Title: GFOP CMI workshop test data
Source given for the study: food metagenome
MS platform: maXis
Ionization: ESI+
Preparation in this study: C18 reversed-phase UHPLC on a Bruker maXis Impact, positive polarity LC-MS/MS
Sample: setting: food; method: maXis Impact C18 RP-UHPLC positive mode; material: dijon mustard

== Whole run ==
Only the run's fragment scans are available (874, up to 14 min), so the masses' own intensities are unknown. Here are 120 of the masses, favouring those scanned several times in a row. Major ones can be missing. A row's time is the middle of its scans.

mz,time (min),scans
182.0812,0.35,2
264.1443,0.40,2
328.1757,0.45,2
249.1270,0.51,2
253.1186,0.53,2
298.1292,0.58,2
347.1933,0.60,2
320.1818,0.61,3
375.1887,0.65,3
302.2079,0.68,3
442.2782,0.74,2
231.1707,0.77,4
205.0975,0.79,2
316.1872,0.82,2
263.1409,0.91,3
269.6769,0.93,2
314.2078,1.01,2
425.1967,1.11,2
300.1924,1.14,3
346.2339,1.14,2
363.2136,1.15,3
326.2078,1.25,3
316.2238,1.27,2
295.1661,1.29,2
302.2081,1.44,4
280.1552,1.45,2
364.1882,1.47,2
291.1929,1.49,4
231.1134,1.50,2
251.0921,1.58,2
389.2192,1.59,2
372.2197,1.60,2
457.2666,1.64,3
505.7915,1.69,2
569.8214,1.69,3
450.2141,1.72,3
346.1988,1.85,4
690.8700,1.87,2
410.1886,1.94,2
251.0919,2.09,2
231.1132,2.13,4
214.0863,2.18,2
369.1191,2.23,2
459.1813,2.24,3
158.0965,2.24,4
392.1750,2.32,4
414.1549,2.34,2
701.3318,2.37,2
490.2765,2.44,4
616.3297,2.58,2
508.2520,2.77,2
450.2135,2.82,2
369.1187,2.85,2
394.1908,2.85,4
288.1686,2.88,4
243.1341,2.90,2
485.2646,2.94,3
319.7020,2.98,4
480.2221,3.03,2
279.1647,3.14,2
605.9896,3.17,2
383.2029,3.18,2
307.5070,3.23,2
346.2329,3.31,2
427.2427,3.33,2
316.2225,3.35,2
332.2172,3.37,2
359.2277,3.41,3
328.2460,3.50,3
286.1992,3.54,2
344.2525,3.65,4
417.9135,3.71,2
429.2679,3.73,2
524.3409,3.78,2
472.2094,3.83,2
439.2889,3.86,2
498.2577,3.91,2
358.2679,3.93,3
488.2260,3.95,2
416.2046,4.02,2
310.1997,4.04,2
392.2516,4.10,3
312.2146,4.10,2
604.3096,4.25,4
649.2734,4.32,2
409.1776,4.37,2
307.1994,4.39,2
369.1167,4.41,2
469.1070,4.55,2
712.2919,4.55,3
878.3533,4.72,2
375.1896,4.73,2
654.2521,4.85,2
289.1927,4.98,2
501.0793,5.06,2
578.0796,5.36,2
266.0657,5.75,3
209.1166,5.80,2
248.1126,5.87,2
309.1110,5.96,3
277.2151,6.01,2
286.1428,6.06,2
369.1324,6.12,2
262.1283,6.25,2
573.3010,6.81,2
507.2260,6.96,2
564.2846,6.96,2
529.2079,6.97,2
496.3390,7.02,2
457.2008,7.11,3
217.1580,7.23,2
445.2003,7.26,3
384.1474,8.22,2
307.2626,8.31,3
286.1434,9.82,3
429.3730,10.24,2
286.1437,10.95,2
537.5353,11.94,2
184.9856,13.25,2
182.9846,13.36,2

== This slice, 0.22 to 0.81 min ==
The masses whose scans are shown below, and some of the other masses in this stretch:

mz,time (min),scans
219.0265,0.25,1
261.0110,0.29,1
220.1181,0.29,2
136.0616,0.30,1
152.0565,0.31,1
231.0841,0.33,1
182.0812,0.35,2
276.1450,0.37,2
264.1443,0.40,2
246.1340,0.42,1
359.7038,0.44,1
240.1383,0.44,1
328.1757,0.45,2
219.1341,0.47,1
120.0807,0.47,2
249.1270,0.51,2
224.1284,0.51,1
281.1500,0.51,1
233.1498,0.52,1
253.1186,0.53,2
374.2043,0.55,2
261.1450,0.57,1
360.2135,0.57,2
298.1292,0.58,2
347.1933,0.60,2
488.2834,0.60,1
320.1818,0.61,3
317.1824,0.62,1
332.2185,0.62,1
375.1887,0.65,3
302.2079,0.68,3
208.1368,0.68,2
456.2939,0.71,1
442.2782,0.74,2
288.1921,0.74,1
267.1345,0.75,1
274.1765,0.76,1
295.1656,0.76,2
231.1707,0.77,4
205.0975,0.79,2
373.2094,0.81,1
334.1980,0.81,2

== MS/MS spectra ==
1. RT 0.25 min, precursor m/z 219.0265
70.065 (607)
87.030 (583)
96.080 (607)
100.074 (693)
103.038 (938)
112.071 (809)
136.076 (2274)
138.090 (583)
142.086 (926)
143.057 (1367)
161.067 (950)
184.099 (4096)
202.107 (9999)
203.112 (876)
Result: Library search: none. Formula: undetermined. Fragments with one fitting formula: 70.065 C4H8N+.

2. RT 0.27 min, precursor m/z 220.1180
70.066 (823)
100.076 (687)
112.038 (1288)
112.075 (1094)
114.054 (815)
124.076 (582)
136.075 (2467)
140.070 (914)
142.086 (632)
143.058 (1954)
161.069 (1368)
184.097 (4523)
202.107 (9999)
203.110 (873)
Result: Likely formula C9H17NO5 ([M+H]+, ion C9H18NO5+). Confidence 0.99.
Fragment ions:
- 202.107 = C9H16NO4+ loss of H2O
- 184.097 = C9H14NO3+ loss of 2 H2O
- 142.086 = C7H12NO2+ loss of C2H6O3
- 140.070 = C7H10NO2+
- 136.075 = C8H10NO+
- 124.076 = C7H10NO+
- 114.054 = C5H8NO2+ loss of C4H10O3
- 112.075 = C6H10NO+ loss of C3H8O4
- 112.038 = C5H6NO2+
- 100.076 = C5H10NO+ loss of C4H8O4
- 70.066 = C4H8N+ loss of C5H10O5
Structure candidates for C9H17NO5 [M+H]+, most likely first:
- 3,4,5,6-tetrahydroxy-2-(prop-2-enylamino)hexanal, C=CCNC(C=O)C(O)C(O)C(O)CO (0.45)
- 6-(hydroxymethyl)-3-(prop-2-enylamino)oxane-2,4,5-triol, C=CCNC1C(O)OC(CO)C(O)C1O (0.16)
- 1,3,4,5-tetrahydroxy-6-(prop-2-enylamino)hexan-2-one, C=CCNCC(O)C(O)C(O)C(=O)CO (0.06)
- C=CCNCC1(O)OC(CO)C(O)C1O (0.06)
- 6-(hydroxymethyl)-1-prop-2-enylpiperidine-2,3,4,5-tetrol, C=CCN1C(O)C(O)C(O)C(O)C1CO (0.03)
- other (0.24)

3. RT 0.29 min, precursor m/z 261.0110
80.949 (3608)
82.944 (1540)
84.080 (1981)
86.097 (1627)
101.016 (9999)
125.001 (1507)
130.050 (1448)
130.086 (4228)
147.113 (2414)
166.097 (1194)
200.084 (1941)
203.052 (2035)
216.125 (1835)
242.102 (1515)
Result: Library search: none. Formula: undetermined. Neutral losses: C6H12O6 to 80.949.

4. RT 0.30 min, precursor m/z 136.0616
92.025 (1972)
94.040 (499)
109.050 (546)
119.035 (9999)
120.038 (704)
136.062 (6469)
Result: Ion formula C5H6N5+; adduct and structure open. Confidence 1.00.
Fragment ions:
- 136.062 = precursor
- 119.035 = C5H3N4+ loss of NH3
- 109.050 = C4H5N4+ loss of HCN
- 94.040 = C4H4N3+ loss of CH2N2
- 92.025 = C4H2N3+ loss of CH4N2

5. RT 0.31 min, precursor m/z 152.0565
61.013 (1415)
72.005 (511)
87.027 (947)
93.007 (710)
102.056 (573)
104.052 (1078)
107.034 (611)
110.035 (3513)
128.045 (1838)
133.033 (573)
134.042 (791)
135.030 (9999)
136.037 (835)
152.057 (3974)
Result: Ion formula C5H6N5O+; adduct and structure open. Confidence 1.00.
Fragment ions:
- 152.057 = precursor
- 135.030 = C5H3N4O+ loss of NH3
- 110.035 = C4H4N3O+ loss of CH2N2
- 107.034 = C4H3N4+ loss of CH3NO
- 93.007 = C4HN2O+ loss of CH5N3

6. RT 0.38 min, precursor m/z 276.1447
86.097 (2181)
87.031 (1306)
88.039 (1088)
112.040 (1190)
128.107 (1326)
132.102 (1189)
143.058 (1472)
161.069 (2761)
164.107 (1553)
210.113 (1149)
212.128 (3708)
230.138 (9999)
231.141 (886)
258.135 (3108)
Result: Ion formula C12H22NO6+; adduct and structure open. Confidence 1.00.
Fragment ions:
- 258.135 = C12H20NO5+ loss of H2O
- 230.138 = C11H20NO4+ loss of CH2O2
- 212.128 = C11H18NO3+ loss of CH2O2 + H2O
- 210.113 = C11H16NO3+
- 164.107 = C10H14NO+
- 132.102 = C6H14NO2+ loss of C6H8O4
- 128.107 = C7H14NO+ loss of C5H8O5
- 112.040 = C5H6NO2+ loss of C7H16O4
- 88.039 = C3H6NO2+ loss of C9H16O4
- 86.097 = C5H12N+ loss of C7H10O6

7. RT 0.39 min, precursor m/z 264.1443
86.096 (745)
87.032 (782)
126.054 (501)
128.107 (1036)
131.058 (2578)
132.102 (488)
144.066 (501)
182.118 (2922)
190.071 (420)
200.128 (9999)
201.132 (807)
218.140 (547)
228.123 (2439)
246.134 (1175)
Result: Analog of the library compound (CC(C)(C)C(N)C(=O)OCC(=O)C(O)C(O)C(O)CO); mass difference -30.0106, -CH2O. Likely C11H21NO6, observed as [M+H]+. The link is tentative.
Fragment ions:
- 246.134 = C11H20NO5+ loss of H2O
- 228.123 = C11H18NO4+ loss of 2 H2O
- 218.140 = C10H20NO4+ loss of CH2O2
- 200.128 = C10H18NO3+ loss of CH2O2 + H2O
- 182.118 = C10H16NO2+
- 132.102 = C6H14NO2+ loss of C5H8O4
- 128.107 = C7H14NO+ loss of C4H8O5
- 126.054 = C6H8NO2+
- 86.096 = C5H12N+ loss of C6H10O6

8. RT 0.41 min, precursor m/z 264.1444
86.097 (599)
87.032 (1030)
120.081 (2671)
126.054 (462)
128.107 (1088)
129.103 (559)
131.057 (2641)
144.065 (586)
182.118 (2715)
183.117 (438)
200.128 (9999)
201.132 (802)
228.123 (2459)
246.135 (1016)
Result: Likely formula C11H21NO6 ([M+H]+, ion C11H22NO6+). Confidence 0.98. Class: Carboxylic acids and derivatives.
Fragment ions:
- 246.135 = C11H20NO5+ loss of H2O
- 228.123 = C11H18NO4+ loss of 2 H2O
- 200.128 = C10H18NO3+ loss of CH2O2 + H2O
- 182.118 = C10H16NO2+
- 144.065 = C6H10NO3+ loss of C5H12O3
- 128.107 = C7H14NO+ loss of C4H8O5
- 126.054 = C6H8NO2+
- 120.081 = C8H10N+
- 86.097 = C5H12N+ loss of C6H10O6
Structure candidates for C11H21NO6 [M+H]+, most likely first:
- CC(C)CC(NCC(=O)C(O)C(O)CO)C(=O)O (0.19)
- CC(C)CC(NCC1(O)OCC(O)C1O)C(=O)O (in silico) (0.16)
- other (0.65)

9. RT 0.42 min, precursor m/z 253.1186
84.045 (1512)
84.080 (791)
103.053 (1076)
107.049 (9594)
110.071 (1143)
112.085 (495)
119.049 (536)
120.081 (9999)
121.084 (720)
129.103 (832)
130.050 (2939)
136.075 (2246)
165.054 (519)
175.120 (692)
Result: Likely formula C12H16N2O4 ([M+H]+, ion C12H17N2O4+). Confidence 0.93.
Fragment ions:
- 165.054 = C9H9O3+ loss of C3H8N2O
- 136.075 = C8H10NO+ loss of C4H7NO3
- 130.050 = C5H8NO3+ loss of C7H9NO
- 129.103 = C6H13N2O+ loss of C6H4O3
- 120.081 = C8H10N+ loss of C4H7NO4
- 119.049 = C8H7O+ loss of C4H10N2O3
- 107.049 = C7H7O+ loss of C5H10N2O3
- 103.053 = C8H7+ loss of C4H10N2O4
- 84.080 = C5H10N+ loss of C7H7NO4
- 84.045 = C4H6NO+ loss of C8H11NO3

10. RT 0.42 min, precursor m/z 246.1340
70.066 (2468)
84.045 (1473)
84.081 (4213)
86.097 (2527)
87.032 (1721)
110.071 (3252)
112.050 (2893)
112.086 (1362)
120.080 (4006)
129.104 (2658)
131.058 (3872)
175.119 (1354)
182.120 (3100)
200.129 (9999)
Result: Comes out with scan 7, and the two masses fit one molecule, C11H21NO6, as [M+H]+ there and [M+H-H2O]+ here. So this ion is probably C11H20NO5+.
Fragment ions:
- 200.129 = C10H18NO3+ loss of CH2O2
- 120.080 = C8H10N+
- 86.097 = C5H12N+ loss of C6H8O5
- 84.081 = C5H10N+ loss of C6H10O5
- 84.045 = C4H6NO+ loss of C7H14O4
- 70.066 = C4H8N+ loss of C7H12O5

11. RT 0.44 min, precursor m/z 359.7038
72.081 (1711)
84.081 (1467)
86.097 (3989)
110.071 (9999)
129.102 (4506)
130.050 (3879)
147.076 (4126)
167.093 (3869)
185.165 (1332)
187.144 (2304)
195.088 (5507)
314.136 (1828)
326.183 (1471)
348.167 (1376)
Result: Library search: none. Formula: undetermined. Fragments with one fitting formula: 86.097 C5H12N+, 84.081 C5H10N+, 72.081 C4H10N+.

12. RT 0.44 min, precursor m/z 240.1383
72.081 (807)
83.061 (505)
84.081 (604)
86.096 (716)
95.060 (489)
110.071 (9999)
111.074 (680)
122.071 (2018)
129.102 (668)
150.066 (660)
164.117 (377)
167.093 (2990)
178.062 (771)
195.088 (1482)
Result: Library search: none. Formula: undetermined. Fragments with one fitting formula: 86.096 C5H12N+, 84.081 C5H10N+, 72.081 C4H10N+.

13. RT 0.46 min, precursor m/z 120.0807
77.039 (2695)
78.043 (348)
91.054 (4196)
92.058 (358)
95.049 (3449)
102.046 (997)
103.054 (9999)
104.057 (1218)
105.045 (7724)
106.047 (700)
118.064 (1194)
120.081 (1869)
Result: Ion formula C8H10N+; adduct and structure open. May be an in-source fragment. Confidence 1.00.
Fragment ions:
- 120.081 = precursor
- 103.054 = C8H7+ loss of NH3
- 91.054 = C7H7+ loss of CH3N
- 77.039 = C6H5+ loss of C2H5N

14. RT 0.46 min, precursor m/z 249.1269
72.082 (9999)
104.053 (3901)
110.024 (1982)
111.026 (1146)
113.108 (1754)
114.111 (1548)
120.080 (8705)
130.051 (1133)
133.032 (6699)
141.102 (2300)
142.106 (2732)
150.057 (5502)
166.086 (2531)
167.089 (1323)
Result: Likely formula C10H20N2O3S ([M+H]+, ion C10H21N2O3S+). Confidence 0.97. Class: Carboxylic acids and derivatives.
Fragment ions:
- 166.086 = C9H12NO2+
- 150.057 = C5H12NO2S+ loss of C5H9NO
- 141.102 = C7H13N2O+ loss of C3H8O2S
- 133.032 = C5H9O2S+ loss of C5H12N2O
- 130.051 = C5H8NO3+ loss of C5H13NS
- 120.080 = C8H10N+
- 113.108 = C6H13N2+ loss of C4H8O3S
- 111.026 = C6H7S+
- 110.024 = C5H4NO2+
- 104.053 = C4H10NS+ loss of C6H11NO3
- 72.082 = C4H10N+ loss of C6H11NO3S

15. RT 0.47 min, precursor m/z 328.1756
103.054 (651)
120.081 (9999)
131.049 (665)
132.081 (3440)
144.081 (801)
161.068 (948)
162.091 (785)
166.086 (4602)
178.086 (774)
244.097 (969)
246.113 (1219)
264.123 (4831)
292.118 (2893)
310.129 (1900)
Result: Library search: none. Tentative formulas, best first: C16H26NO6+, score 0.38.

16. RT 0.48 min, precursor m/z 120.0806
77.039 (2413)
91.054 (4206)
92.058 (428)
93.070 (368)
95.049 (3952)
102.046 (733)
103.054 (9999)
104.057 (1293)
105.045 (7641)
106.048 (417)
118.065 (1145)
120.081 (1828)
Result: Ion formula C8H10N+; adduct and structure open. May be an in-source fragment. Confidence 1.00.
Fragment ions:
- 120.081 = precursor
- 103.054 = C8H7+ loss of NH3
- 91.054 = C7H7+ loss of CH3N
- 77.039 = C6H5+ loss of C2H5N

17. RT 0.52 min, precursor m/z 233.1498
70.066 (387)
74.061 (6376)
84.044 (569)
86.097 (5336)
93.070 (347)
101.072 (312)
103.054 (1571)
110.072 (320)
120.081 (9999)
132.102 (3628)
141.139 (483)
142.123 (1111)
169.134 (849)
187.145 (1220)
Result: Tentatively Threonylleucine, CC(C)CC(NC(=O)C(N)C(C)O)C(=O)O or a related isomer (C10H20N2O4, [M+H]+). Confidence 0.62. Class: Carboxylic acids and derivatives.
Fragment ions:
- 187.145 = C9H19N2O2+ loss of CH2O2
- 169.134 = C9H17N2O+ loss of CH2O2 + H2O
- 142.123 = C8H16NO+ loss of C2H5NO3
- 141.139 = C8H17N2+ loss of C2H4O4
- 132.102 = C6H14NO2+ loss of C4H7NO2
- 120.081 = C8H10N+
- 103.054 = C8H7+
- 86.097 = C5H12N+ loss of C5H9NO4
- 84.044 = C4H6NO+ loss of C6H15NO3
- 74.061 = C3H8NO+ loss of C7H13NO3
Structure candidates for C10H20N2O4 [M+H]+, most likely first:
- Threonylleucine, CC(C)CC(NC(=O)C(N)C(C)O)C(=O)O (0.49)
- Thr-Ile, CCC(C)C(NC(=O)C(N)C(C)O)C(=O)O (0.07)
- other (0.44)

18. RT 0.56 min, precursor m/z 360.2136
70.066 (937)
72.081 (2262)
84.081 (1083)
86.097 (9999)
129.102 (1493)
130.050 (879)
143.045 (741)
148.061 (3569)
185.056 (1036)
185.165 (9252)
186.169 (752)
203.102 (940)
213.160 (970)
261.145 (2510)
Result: Likely formula C16H29N3O6 ([M+H]+, ion C16H30N3O6+). Confidence 0.94.
Fragment ions:
- 261.145 = C11H21N2O5+ loss of C5H9NO
- 213.160 = C11H21N2O2+ loss of C5H9NO4
- 203.102 = C8H15N2O4+ loss of C8H15NO2
- 185.165 = C10H21N2O+ loss of C6H9NO5
- 185.056 = C7H9N2O4+ loss of C9H21NO2
- 148.061 = C5H10NO4+
- 143.045 = C5H7N2O3+
- 130.050 = C5H8NO3+
- 129.102 = C6H13N2O+
- 86.097 = C5H12N+
- 84.081 = C5H10N+
- 72.081 = C4H10N+
- 70.066 = C4H8N+
Structure candidates for C16H29N3O6 [M+H]+, most likely first:
- Leu-Val-Glu, CC(C)CC(N)C(=O)NC(C(=O)NC(CCC(=O)O)C(=O)O)C(C)C (0.18)
- Ile-Val-Glu, CCC(C)C(N)C(=O)NC(C(=O)NC(CCC(=O)O)C(=O)O)C(C)C (0.09)
- Val-Leu-Glu, CC(C)CC(NC(=O)C(N)C(C)C)C(=O)NC(CCC(=O)O)C(=O)O (0.04)
- other (0.69)

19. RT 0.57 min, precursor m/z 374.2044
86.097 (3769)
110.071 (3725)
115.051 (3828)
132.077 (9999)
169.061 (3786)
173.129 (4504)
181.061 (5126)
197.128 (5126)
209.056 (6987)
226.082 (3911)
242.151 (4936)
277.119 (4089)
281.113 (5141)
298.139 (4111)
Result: Likely formula C15H27N5O6 ([M+H]+, ion C15H28N5O6+). Confidence 0.98. Class: Polypeptides.
Fragment ions:
- 298.139 = C13H20N3O5+ loss of C2H8N2O
- 281.113 = C13H17N2O5+
- 277.119 = C14H17N2O4+
- 242.151 = C11H20N3O3+ loss of C4H8N2O3
- 226.082 = C9H12N3O4+ loss of C6H16N2O2
- 197.128 = C10H17N2O2+ loss of C5H11N3O4
- 181.061 = C8H9N2O3+ loss of C7H19N3O3
- 173.129 = C8H17N2O2+
- 169.061 = C7H9N2O3+
- 132.077 = C4H10N3O2+
- 115.051 = C4H7N2O2+
- 110.071 = C5H8N3+
- 86.097 = C5H12N+
Structure candidates for C15H27N5O6 [M+H]+, most likely first:
- Asn-Gln-Leu, CC(C)CC(NC(=O)C(CCC(N)=O)NC(=O)C(N)CC(N)=O)C(=O)O (0.30)
- Asn-Gln-Ile, CCC(C)C(NC(=O)C(CCC(N)=O)NC(=O)C(N)CC(N)=O)C(=O)O (0.10)
- other (0.60)

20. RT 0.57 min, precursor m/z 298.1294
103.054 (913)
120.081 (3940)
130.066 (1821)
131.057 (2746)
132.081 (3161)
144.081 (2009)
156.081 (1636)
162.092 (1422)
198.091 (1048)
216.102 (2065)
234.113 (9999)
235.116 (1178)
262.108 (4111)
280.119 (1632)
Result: Likely formula C14H19NO6 ([M+H]+, ion C14H20NO6+). Confidence 0.99.
Fragment ions:
- 280.119 = C14H18NO5+ loss of H2O
- 262.108 = C14H16NO4+ loss of 2 H2O
- 234.113 = C13H16NO3+ loss of CH2O2 + H2O
- 216.102 = C13H14NO2+
- 198.091 = C13H12NO+
- 162.092 = C10H12NO+ loss of C4H8O5
- 156.081 = C11H10N+
- 144.081 = C10H10N+ loss of C4H10O6
- 132.081 = C9H10N+ loss of C5H10O6
- 130.066 = C9H8N+ loss of C5H12O6
- 120.081 = C8H10N+ loss of C6H10O6
- 103.054 = C8H7+ loss of C6H13NO6
Structure candidates for C14H19NO6 [M+H]+, most likely first:
- O=C(O)C(Cc1ccccc1)NCC1(O)OCC(O)C1O (0.28)
- O=CC(NC(Cc1ccccc1)C(=O)O)C(O)C(O)CO (in silico) (0.05)
- O=C(O)C(Cc1ccccc1)N=CC(O)C(O)C(O)CO (in silico) (0.03)
- other (0.64)

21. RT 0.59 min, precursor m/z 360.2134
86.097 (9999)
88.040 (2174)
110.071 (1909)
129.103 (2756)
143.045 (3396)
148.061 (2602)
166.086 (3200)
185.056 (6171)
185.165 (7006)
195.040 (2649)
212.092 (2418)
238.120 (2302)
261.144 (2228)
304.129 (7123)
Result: Likely formula C16H29N3O6 ([M+H]+, ion C16H30N3O6+). This scan alone may not settle the call. Confidence 0.93.
Fragment ions:
- 261.144 = C11H21N2O5+ loss of C5H9NO
- 212.092 = C10H14NO4+ loss of C6H16N2O2
- 195.040 = C8H7N2O4+
- 185.165 = C10H21N2O+ loss of C6H9NO5
- 185.056 = C7H9N2O4+ loss of C9H21NO2
- 166.086 = C9H12NO2+ loss of C7H18N2O4
- 148.061 = C5H10NO4+
- 143.045 = C5H7N2O3+
- 129.103 = C6H13N2O+
- 110.071 = C5H8N3+
- 88.040 = C3H6NO2+
- 86.097 = C5H12N+
Structure candidates for C16H29N3O6 [M+H]+, most likely first:
- Leu-Val-Glu, CC(C)CC(N)C(=O)NC(C(=O)NC(CCC(=O)O)C(=O)O)C(C)C (0.16)
- Ile-Val-Glu, CCC(C)C(N)C(=O)NC(C(=O)NC(CCC(=O)O)C(=O)O)C(C)C (0.08)
- Val-Leu-Glu, CC(C)CC(NC(=O)C(N)C(C)C)C(=O)NC(CCC(=O)O)C(=O)O (0.03)
- other (0.73)

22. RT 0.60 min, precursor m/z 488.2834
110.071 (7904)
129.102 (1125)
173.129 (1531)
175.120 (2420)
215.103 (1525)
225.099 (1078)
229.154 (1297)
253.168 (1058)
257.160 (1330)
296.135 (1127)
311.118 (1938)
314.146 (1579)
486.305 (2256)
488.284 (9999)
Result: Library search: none. Formula: undetermined.

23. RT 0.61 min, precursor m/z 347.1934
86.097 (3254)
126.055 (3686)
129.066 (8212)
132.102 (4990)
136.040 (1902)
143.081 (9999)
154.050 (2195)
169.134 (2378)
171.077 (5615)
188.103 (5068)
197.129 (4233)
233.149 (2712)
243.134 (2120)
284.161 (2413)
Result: Likely formula C14H26N4O6 ([M+H]+, ion C14H27N4O6+). Confidence 1.00.
Fragment ions:
- 284.161 = C13H22N3O4+ loss of CH5NO2
- 243.134 = C11H19N2O4+ loss of C3H8N2O2
- 233.149 = C10H21N2O4+ loss of C4H6N2O2
- 197.129 = C10H17N2O2+ loss of C4H10N2O4
- 188.103 = C7H14N3O3+ loss of C7H13NO3
- 171.077 = C7H11N2O3+ loss of C7H16N2O3
- 169.134 = C9H17N2O+ loss of C5H10N2O5
- 154.050 = C7H8NO3+ loss of C7H19N3O3
- 143.081 = C6H11N2O2+
- 136.040 = C7H6NO2+
- 132.102 = C6H14NO2+
- 129.066 = C5H9N2O2+
- 126.055 = C6H8NO2+
- 86.097 = C5H12N+
Structure candidates for C14H26N4O6 [M+H]+, most likely first:
- Asn-Thr-Leu, CC(C)CC(NC(=O)C(NC(=O)C(N)CC(N)=O)C(C)O)C(=O)O (0.18)
- Asn-Thr-Ile, CCC(C)C(NC(=O)C(NC(=O)C(N)CC(N)=O)C(C)O)C(=O)O (0.05)
- other (0.77)

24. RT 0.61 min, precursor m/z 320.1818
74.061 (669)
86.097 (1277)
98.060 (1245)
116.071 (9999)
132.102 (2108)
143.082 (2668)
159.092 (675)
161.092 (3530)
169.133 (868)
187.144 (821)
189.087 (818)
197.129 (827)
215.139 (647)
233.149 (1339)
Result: Likely formula C13H25N3O6 ([M+H]+, ion C13H26N3O6+). Confidence 0.98.
Fragment ions:
- 233.149 = C10H21N2O4+ loss of C3H5NO2
- 215.139 = C10H19N2O3+ loss of C3H7NO3
- 197.129 = C10H17N2O2+ loss of C3H9NO4
- 189.087 = C7H13N2O4+ loss of C6H13NO2
- 187.144 = C9H19N2O2+ loss of C4H7NO4
- 169.133 = C9H17N2O+ loss of C4H9NO5
- 161.092 = C6H13N2O3+ loss of C7H13NO3
- 159.092 = C10H11N2+
- 143.082 = C6H11N2O2+ loss of C7H15NO4
- 132.102 = C6H14NO2+ loss of C7H12N2O4
- 116.071 = C5H10NO2+
- 98.060 = C5H8NO+
- 86.097 = C5H12N+
- 74.061 = C3H8NO+
Structure candidates for C13H25N3O6 [M+H]+, most likely first:
- Ser-Thr-Ile, CCC(C)C(NC(=O)C(NC(=O)C(N)CO)C(C)O)C(=O)O (0.11)
- Ser-Thr-Leu, CC(C)CC(NC(=O)C(NC(=O)C(N)CO)C(C)O)C(=O)O (0.10)
- other (0.79)

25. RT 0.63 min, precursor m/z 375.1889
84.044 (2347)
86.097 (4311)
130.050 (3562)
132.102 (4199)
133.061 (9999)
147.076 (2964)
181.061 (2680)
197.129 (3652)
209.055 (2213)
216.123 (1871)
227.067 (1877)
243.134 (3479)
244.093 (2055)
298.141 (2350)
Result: Tentatively Asp-Gln-Leu, CC(C)CC(NC(=O)C(CCC(N)=O)NC(=O)C(N)CC(=O)O)C(=O)O or a related isomer (C15H26N4O7, [M+H]+). Confidence 0.51.
Fragment ions:
- 298.141 = C13H20N3O5+ loss of C2H7NO2
- 244.093 = C9H14N3O5+ loss of C6H13NO2
- 243.134 = C11H19N2O4+ loss of C4H8N2O3
- 227.067 = C9H11N2O5+ loss of C6H16N2O2
- 216.123 = C10H18NO4+ loss of C5H9N3O3
- 197.129 = C10H17N2O2+ loss of C5H10N2O5
- 181.061 = C8H9N2O3+ loss of C7H18N2O4
- 147.076 = C5H11N2O3+
- 133.061 = C4H9N2O3+
- 132.102 = C6H14NO2+
- 130.050 = C5H8NO3+
- 86.097 = C5H12N+
- 84.044 = C4H6NO+
Structure candidates for C15H26N4O7 [M+H]+, most likely first:
- Asp-Gln-Leu, CC(C)CC(NC(=O)C(CCC(N)=O)NC(=O)C(N)CC(=O)O)C(=O)O (0.30)
- Asp-Gln-Ile, CCC(C)C(NC(=O)C(CCC(N)=O)NC(=O)C(N)CC(=O)O)C(=O)O (0.12)
- other (0.58)

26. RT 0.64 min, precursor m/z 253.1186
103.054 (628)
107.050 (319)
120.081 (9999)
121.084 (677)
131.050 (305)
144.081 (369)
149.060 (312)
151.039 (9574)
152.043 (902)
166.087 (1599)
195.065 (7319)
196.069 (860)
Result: Likely Ser-phe, NC(CO)C(=O)NC(Cc1ccccc1)C(=O)O or a close isomer (C12H16N2O4, [M+H]+). Confidence 0.82.
Fragment ions:
- 195.065 = C10H11O4+ loss of C2H6N2
- 166.087 = C9H12NO2+ loss of C3H5NO2
- 151.039 = C8H7O3+ loss of C4H10N2O
- 120.081 = C8H10N+ loss of C4H7NO4
- 103.054 = C8H7+ loss of C4H10N2O4
Structure candidates for C12H16N2O4 [M+H]+, most likely first:
- Ser-phe, NC(CO)C(=O)NC(Cc1ccccc1)C(=O)O (0.47)
- other (0.53)

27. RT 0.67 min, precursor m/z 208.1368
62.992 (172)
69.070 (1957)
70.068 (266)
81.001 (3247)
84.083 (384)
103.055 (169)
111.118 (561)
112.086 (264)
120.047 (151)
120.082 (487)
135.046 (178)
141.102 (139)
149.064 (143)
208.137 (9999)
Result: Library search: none. Tentative formulas, best first: C9H22NO2S+, score 0.49.

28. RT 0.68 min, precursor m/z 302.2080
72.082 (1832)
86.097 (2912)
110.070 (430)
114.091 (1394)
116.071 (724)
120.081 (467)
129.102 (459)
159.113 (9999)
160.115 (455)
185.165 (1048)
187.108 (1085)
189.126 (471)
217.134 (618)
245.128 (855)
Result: Likely formula C14H27N3O4 ([M+H]+, ion C14H28N3O4+). Confidence 0.90.
Fragment ions:
- 217.134 = C13H17N2O+
- 187.108 = C8H15N2O3+ loss of C6H13NO
- 185.165 = C10H21N2O+ loss of C4H7NO3
- 159.113 = C7H15N2O2+ loss of C7H13NO2
- 129.102 = C6H13N2O+ loss of C8H15NO3
- 120.081 = C8H10N+
- 116.071 = C5H10NO2+ loss of C9H18N2O2
- 114.091 = C6H12NO+ loss of C8H16N2O3
- 110.070 = C5H8N3+ loss of C9H20O4
- 86.097 = C5H12N+
- 72.082 = C4H10N+

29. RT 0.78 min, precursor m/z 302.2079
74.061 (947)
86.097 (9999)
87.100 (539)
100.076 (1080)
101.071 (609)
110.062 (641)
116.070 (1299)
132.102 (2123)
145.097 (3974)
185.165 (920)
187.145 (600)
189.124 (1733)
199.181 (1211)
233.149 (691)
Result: Likely formula C14H27N3O4 ([M+H]+, ion C14H28N3O4+). Confidence 0.98.
Fragment ions:
- 233.149 = C10H21N2O4+ loss of C4H7N
- 199.181 = C11H23N2O+ loss of C3H5NO3
- 189.124 = C8H17N2O3+ loss of C6H11NO
- 187.145 = C9H19N2O2+ loss of C5H9NO2
- 185.165 = C10H21N2O+ loss of C4H7NO3
- 145.097 = C6H13N2O2+ loss of C8H15NO2
- 132.102 = C6H14NO2+ loss of C8H14N2O2
- 116.070 = C5H10NO2+ loss of C9H18N2O2
- 101.071 = C4H9N2O+
- 100.076 = C5H10NO+
- 86.097 = C5H12N+
- 74.061 = C3H8NO+

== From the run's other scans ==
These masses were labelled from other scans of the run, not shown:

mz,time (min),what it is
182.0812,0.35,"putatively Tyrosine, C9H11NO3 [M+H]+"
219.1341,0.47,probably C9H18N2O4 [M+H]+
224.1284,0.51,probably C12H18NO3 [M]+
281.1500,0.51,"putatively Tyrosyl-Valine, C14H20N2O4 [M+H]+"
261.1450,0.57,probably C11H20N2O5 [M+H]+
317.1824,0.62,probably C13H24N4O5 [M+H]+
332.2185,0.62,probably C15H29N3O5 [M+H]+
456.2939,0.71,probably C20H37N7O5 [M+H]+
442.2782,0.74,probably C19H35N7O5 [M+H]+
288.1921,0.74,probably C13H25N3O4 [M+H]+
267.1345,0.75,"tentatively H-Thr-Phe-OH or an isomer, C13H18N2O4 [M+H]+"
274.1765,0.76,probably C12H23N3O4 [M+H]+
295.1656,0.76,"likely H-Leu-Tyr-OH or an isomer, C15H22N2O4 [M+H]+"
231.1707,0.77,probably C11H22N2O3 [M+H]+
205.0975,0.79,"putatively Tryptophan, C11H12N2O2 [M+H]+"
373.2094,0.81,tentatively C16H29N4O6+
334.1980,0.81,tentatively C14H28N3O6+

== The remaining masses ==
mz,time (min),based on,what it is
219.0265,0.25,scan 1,unassigned
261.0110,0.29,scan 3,unassigned
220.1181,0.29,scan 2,probably C9H17NO5 [M+H]+
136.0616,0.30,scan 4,C5H6N5+
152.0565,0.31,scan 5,C5H6N5O+
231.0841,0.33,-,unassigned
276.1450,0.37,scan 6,C12H22NO6+
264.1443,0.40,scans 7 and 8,probably C11H21NO6 [M+H]+
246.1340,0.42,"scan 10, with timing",probably [M+H-H2O]+ of the molecule that gives 264.1443 (C11H21NO6)
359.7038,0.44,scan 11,unassigned
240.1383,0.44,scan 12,unassigned
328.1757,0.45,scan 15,unassigned
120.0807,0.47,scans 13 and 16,C8H10N+
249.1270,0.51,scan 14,probably C10H20N2O3S [M+H]+
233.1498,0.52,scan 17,"tentatively Threonylleucine or an isomer, C10H20N2O4 [M+H]+"
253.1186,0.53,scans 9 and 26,"likely Ser-phe or an isomer, C12H16N2O4 [M+H]+"
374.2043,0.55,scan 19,probably C15H27N5O6 [M+H]+
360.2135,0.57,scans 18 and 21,probably C16H29N3O6 [M+H]+
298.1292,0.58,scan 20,probably C14H19NO6 [M+H]+
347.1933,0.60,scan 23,probably C14H26N4O6 [M+H]+
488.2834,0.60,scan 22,unassigned
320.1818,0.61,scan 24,probably C13H25N3O6 [M+H]+
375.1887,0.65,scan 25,"tentatively Asp-Gln-Leu or an isomer, C15H26N4O7 [M+H]+"
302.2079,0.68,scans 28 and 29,probably C14H27N3O4 [M+H]+
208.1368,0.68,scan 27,unassigned

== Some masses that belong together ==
- At 0.40 min, 2 masses probably come from one molecule, C11H21NO6: 264.1443 [M+H]+ and 246.1340 [M+H-H2O]+.